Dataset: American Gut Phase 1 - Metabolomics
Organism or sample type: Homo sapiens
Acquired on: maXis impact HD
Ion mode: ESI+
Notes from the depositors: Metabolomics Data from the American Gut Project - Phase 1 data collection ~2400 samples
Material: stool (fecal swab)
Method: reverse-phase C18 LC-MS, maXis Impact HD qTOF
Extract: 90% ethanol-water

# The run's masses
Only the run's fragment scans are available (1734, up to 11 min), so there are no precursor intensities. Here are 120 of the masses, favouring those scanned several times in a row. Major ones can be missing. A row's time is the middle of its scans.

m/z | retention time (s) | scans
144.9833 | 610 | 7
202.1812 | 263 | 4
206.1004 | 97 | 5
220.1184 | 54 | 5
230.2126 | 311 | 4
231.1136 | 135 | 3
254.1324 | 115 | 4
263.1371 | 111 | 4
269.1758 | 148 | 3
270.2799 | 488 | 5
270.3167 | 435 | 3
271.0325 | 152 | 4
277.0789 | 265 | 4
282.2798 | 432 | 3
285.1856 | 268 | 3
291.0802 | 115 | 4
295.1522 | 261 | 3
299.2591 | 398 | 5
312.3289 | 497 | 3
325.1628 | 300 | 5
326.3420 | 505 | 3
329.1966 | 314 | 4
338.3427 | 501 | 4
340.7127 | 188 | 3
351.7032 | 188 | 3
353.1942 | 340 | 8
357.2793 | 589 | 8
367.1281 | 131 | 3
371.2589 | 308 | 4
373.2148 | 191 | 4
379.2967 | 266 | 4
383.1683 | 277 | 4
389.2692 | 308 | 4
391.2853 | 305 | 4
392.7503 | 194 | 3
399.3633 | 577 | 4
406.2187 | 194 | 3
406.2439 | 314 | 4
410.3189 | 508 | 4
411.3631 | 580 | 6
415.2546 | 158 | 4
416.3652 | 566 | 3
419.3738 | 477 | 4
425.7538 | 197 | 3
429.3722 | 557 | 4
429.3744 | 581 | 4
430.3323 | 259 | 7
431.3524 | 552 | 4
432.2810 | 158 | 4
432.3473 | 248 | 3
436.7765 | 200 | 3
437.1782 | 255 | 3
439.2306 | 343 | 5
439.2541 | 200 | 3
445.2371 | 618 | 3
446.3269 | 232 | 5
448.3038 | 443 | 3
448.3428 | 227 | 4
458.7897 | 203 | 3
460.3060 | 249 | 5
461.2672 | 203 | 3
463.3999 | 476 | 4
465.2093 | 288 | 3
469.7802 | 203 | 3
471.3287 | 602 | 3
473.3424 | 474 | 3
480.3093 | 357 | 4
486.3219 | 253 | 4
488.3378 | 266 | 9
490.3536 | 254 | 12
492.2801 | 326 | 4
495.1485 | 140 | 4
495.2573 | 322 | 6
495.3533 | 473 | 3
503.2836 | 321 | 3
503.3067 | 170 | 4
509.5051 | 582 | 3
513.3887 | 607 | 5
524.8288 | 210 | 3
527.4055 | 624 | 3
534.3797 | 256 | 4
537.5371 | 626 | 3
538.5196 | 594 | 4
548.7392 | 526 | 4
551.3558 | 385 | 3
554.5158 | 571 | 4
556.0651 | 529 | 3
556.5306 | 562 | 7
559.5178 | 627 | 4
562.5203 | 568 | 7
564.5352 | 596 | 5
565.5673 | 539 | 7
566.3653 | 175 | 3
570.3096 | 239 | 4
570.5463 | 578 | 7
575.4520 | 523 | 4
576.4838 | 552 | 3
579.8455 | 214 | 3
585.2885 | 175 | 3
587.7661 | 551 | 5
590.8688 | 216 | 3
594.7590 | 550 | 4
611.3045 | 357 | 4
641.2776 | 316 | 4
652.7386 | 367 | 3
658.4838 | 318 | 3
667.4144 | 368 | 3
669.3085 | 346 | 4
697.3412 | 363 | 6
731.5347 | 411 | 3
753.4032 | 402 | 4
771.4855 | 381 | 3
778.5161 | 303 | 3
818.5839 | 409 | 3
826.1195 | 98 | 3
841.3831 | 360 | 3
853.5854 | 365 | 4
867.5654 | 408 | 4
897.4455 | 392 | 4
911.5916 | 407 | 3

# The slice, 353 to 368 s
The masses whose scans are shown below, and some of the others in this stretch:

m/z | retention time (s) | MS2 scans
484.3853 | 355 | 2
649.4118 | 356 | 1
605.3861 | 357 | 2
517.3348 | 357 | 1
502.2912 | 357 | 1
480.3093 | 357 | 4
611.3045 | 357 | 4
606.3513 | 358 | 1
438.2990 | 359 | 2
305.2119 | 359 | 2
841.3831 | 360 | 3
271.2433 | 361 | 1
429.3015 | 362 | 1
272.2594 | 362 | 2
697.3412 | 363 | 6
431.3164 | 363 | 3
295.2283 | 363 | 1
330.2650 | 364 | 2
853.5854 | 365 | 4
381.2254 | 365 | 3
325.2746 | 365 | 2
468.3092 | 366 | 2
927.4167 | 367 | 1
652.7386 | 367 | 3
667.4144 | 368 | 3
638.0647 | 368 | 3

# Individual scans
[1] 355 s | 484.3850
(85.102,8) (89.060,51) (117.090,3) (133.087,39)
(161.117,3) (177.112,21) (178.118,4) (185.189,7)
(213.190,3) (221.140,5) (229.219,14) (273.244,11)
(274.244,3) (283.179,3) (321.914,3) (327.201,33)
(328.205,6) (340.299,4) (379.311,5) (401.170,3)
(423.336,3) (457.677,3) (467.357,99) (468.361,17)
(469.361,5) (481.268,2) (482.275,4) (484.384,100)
Composition C24H54NO8+; not identified further. Class: Organooxygen compounds.
Fragment ions: 85.102 = C6H13+; 89.060 = C4H9O2+; 177.112 = C8H17O4+; 327.201 = C14H31O8+; 484.384 = C24H54NO8+ precursor

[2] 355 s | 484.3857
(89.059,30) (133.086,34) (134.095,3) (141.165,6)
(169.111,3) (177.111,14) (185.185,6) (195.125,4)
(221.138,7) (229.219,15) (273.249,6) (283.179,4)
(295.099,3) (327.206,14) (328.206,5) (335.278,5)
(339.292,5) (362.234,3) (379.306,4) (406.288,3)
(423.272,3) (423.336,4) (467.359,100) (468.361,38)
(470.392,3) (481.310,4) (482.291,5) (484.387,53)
Ion formula probably C24H54NO8+. A better scan would help confirm this.
Fragment ions: 89.059 = C4H9O2+; 141.165 = C10H21+; 379.306 = C20H43O6+; 467.359 = C24H51O8+ (NH3 lost); 484.387 = C24H54NO8+ precursor
Chance of each structure for C24H50O8 [M+NH4]+: CCCCCCCCCCOCCOCCOCCOCCOCCOCCOCCO (27%); CCCCCCCCCCC(O)COCCOCCOCCOCCOCCOCCO (4%); not listed (69%)

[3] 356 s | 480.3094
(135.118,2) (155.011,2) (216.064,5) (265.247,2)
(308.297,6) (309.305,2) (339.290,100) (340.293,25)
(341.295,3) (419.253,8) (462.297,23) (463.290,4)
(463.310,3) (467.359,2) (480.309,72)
LPE 18:1, C23H46NO7P, [M+H]+; lysophosphatidylethanolamine by its class-specific fragments.
Fragment ions: 216.064 = C5H15NO6P+; 339.290 = C21H39O3+; 462.297 = C23H45NO6P+ (H2O lost); 480.309 = C23H47NO7P+ precursor

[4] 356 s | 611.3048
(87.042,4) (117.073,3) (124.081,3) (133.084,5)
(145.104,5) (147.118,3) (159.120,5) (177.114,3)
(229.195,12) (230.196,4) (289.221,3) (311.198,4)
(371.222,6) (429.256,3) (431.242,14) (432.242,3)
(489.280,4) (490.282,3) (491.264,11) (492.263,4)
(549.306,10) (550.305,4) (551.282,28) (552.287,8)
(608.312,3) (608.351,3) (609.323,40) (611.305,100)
Ion formula probably C29H48NaO12+. A better scan would help confirm this.
Fragment ions: 177.114 = C8H17O4+; 229.195 = C17H25+; 311.198 = C19H28NaO2+; 431.242 = C23H36NaO6+; 549.306 = C28H46NaO9+ (CH2O3 lost); 551.282 = C27H44NaO10+ (C2H4O2 lost); 611.305 = C29H48NaO12+ precursor

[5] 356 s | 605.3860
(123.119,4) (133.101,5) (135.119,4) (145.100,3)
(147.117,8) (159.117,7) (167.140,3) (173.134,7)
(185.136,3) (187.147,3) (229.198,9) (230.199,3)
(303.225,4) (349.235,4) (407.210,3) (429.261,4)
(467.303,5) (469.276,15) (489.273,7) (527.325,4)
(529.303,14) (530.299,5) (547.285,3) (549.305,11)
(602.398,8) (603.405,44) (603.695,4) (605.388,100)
Ion formula probably C29H58NaO11+. This ion alone may not settle the call.

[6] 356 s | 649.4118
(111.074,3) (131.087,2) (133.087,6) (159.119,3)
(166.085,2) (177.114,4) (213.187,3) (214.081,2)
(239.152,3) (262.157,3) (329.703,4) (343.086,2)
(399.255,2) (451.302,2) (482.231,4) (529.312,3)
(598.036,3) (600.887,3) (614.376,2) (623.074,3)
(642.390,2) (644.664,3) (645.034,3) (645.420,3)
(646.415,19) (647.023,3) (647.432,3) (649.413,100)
Ion formula probably C31H62NaO12+. This ion alone may not settle the call.

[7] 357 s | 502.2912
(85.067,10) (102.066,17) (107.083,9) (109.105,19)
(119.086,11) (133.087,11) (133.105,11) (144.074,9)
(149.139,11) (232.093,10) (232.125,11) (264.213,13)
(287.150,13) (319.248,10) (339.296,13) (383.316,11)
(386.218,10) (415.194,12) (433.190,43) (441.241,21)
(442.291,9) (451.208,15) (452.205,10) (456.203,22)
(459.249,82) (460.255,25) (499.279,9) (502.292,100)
Comes out with scan 3, and together they fit one molecule, C23H46NO7P, as [M+H]+ there and [M+Na]+ here. Tentatively the lipid LPE 18:1 (C23H46NO7P, [M+Na]+).

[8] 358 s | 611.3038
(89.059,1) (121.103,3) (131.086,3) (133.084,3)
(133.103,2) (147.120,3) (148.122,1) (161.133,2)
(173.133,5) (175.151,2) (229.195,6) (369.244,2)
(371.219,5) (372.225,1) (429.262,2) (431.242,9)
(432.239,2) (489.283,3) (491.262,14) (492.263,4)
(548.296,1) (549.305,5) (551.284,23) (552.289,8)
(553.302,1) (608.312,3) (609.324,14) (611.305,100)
Ion formula probably C29H48NaO12+. A better scan would help confirm this.
Fragment ions: 89.059 = C4H9O2+; 131.086 = C10H11+; 161.133 = C12H17+; 173.133 = C13H17+; 229.195 = C17H25+; 429.262 = C24H38NaO5+; 431.242 = C23H36NaO6+; 489.283 = C26H42NaO7+; 491.262 = C25H40NaO8+; 549.305 = C28H46NaO9+ (CH2O3 lost); 551.284 = C27H44NaO10+ (C2H4O2 lost); 553.302 = C29H45O10+; 611.305 = C29H48NaO12+ precursor

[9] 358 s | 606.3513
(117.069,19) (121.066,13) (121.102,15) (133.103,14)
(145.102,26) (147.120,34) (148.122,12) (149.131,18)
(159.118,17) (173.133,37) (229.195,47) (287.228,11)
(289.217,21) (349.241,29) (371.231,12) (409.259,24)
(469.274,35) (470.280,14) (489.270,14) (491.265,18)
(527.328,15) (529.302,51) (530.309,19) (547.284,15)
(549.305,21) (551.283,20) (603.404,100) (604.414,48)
Ion formula probably C29H52NO12+. A better scan would help confirm this.

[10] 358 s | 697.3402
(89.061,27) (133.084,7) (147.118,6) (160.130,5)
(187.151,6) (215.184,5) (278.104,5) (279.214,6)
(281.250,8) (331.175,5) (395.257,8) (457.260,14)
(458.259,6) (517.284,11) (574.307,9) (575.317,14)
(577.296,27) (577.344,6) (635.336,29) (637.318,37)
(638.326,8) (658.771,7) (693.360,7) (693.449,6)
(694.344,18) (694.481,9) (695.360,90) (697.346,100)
Ion formula probably C33H54NaO14+. A better scan would help confirm this.

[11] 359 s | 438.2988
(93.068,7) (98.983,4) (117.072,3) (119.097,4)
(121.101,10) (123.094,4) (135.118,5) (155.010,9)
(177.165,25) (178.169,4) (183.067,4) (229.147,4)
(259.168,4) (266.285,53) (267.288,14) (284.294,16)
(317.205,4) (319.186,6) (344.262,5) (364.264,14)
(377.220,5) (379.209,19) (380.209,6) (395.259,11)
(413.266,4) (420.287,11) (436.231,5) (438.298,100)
Tentatively the lipid LPE O-16:1 (C21H44NO6P, [M+H]+). A better scan would help confirm this.
Fragment ions: 121.101 = C9H13+; 135.118 = C10H15+; 155.010 = C3H8O5P+; 177.165 = C13H21+; 266.285 = C18H36N+; 420.287 = C21H43NO5P+ (H2O lost); 438.298 = C21H45NO6P+ precursor

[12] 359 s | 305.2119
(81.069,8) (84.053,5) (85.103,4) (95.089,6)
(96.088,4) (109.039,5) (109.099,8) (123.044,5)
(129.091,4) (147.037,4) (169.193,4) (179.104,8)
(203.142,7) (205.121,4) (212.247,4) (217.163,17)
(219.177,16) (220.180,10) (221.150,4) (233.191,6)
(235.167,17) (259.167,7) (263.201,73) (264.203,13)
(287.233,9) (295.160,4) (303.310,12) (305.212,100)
Composition C19H29O3+; not identified further.

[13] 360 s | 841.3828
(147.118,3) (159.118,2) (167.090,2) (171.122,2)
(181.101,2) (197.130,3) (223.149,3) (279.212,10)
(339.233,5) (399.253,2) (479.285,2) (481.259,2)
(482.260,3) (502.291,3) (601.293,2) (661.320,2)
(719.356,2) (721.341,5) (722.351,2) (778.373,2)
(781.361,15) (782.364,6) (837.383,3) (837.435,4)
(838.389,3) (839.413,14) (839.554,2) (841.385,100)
Ion formula probably C39H62NaO18+. This ion alone may not settle the call.
Fragment ions: 147.118 = C11H15+; 181.101 = C14H13+; 223.149 = C17H19+; 279.212 = C21H27+; 339.233 = C23H31O2+; 399.253 = C25H35O4+; 502.291 = C27H43NaO7+•; 661.320 = C33H50NaO12+; 721.341 = C35H54NaO14+; 781.361 = C37H58NaO16+ (C2H4O2 lost); 841.385 = C39H62NaO18+ precursor

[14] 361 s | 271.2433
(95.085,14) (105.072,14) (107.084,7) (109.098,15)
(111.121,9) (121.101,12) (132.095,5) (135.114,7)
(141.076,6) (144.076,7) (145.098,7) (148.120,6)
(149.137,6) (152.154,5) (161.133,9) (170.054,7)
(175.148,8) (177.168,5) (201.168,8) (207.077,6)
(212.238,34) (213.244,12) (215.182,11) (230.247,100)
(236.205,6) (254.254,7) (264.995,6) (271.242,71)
Composition C20H31+; not identified further. A better scan would help confirm this. Some main peaks are unassigned, so the spectrum may be mixed.

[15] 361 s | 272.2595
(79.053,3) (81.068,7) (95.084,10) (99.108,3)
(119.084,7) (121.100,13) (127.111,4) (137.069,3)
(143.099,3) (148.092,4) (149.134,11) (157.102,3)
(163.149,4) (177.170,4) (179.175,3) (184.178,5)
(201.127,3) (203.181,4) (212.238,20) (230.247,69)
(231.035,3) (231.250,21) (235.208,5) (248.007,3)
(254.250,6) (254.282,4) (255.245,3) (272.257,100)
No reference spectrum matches. No formula scored well. Mass differences fit C2H4O2 to 212.238.

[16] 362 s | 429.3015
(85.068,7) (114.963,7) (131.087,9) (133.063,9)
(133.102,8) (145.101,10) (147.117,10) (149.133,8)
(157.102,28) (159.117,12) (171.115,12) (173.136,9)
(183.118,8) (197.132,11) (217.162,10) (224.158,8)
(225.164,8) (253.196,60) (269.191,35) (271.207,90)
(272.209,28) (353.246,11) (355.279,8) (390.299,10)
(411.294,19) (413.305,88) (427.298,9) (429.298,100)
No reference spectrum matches. Tentative formulas, best first: C27H41O4+, score 0.92. Top candidate: [M+H]+ of C27H40O4. Assuming C27H41O4+: fragments: 271.207 C19H27O+, 269.191 C19H25O+, 253.196 C19H25+, 225.164 C17H21+, 159.117 C12H15+, 157.102 C12H13+, 149.133 C11H17+, 147.117 C11H15+, 145.101 C11H13+.

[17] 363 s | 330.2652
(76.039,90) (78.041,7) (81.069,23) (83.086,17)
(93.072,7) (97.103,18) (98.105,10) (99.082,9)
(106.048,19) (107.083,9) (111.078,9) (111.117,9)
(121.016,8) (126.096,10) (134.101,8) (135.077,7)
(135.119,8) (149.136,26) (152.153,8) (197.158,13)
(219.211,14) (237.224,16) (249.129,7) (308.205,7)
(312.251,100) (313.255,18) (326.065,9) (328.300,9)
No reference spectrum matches. No formula scored well. Small ions: 111.117 C8H15+, 83.086 C6H11+, 76.039 C2H6NO2+.

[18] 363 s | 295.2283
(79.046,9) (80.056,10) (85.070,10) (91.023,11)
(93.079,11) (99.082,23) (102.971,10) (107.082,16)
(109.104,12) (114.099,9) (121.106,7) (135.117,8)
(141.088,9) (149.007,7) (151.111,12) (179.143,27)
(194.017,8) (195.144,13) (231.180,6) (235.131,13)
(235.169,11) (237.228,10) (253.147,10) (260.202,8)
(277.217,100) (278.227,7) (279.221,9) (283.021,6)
Composition C18H31O3+; not identified further. A better scan would help confirm this.
Fragment ions: 99.082 = C6H11O+; 135.117 = C10H15+; 151.111 = C10H15O+; 179.143 = C12H19O+; 235.169 = C15H23O2+ (C3H8O lost); 277.217 = C18H29O2+ (H2O lost)

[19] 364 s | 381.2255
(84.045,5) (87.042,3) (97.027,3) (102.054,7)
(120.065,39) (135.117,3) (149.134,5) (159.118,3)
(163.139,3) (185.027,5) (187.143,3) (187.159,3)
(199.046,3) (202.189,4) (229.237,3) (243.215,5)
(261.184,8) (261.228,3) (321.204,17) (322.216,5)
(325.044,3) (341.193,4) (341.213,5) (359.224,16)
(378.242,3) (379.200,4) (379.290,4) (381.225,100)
Ion formula probably C19H34NaO6+. A better scan would help confirm this.

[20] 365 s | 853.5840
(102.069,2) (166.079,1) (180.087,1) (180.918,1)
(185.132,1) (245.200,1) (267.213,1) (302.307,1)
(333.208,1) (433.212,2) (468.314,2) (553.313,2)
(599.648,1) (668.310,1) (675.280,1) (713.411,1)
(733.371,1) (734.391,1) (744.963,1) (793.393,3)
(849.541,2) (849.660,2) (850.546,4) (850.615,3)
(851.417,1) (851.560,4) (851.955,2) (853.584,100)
Ion formula probably C42H86NaO15+. This ion alone may not settle the call.

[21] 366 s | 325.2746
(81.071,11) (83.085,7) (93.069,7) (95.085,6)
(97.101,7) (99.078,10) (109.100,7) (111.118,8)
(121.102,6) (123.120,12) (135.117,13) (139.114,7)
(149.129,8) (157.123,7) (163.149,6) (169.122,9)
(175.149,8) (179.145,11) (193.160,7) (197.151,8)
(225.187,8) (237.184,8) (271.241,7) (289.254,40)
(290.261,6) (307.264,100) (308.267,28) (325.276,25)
Composition C20H37O3+; not identified further. A better scan would help confirm this.
Fragment ions: 83.085 = C6H11+; 93.069 = C7H9+; 97.101 = C7H13+; 121.102 = C9H13+; 135.117 = C10H15+; 157.123 = C9H17O2+; 163.149 = C12H19+; 169.122 = C10H17O2+; 175.149 = C13H19+; 193.160 = C13H21O+; 289.254 = C20H33O+ (2 H2O lost); 307.264 = C20H35O2+ (H2O lost); 325.276 = C20H37O3+ precursor

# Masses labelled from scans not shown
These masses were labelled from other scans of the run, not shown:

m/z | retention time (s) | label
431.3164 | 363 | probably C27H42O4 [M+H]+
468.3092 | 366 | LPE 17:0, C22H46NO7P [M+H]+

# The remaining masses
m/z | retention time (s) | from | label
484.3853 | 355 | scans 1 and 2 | C24H54NO8+
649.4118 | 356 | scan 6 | tentatively C31H62NaO12+
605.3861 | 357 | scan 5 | tentatively C29H58NaO11+
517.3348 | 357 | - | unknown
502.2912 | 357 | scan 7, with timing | probably [M+Na]+ of the molecule that gives 480.3093 (LPE 18:1)
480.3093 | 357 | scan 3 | LPE 18:1, C23H46NO7P [M+H]+
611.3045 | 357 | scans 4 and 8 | tentatively C29H48NaO12+
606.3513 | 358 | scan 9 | tentatively C29H52NO12+
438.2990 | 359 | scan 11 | tentatively LPE O-16:1, C21H44NO6P [M+H]+
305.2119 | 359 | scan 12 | probably C19H29O3+
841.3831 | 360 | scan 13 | tentatively C39H62NaO18+
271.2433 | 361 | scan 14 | probably C20H31+ (the spectrum may be mixed)
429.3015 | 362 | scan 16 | unknown
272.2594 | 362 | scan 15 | unknown
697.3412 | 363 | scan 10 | tentatively C33H54NaO14+
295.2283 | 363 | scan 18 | probably C18H31O3+
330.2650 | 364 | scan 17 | unknown
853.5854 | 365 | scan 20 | tentatively C42H86NaO15+
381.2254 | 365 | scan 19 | tentatively C19H34NaO6+
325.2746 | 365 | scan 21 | probably C20H37O3+
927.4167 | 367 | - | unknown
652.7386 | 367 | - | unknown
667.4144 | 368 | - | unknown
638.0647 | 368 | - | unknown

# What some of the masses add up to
- At 357 s, 2 masses probably come from one molecule, LPE 18:1 (C23H46NO7P): 480.3093 [M+H]+ and 502.2912 [M+Na]+.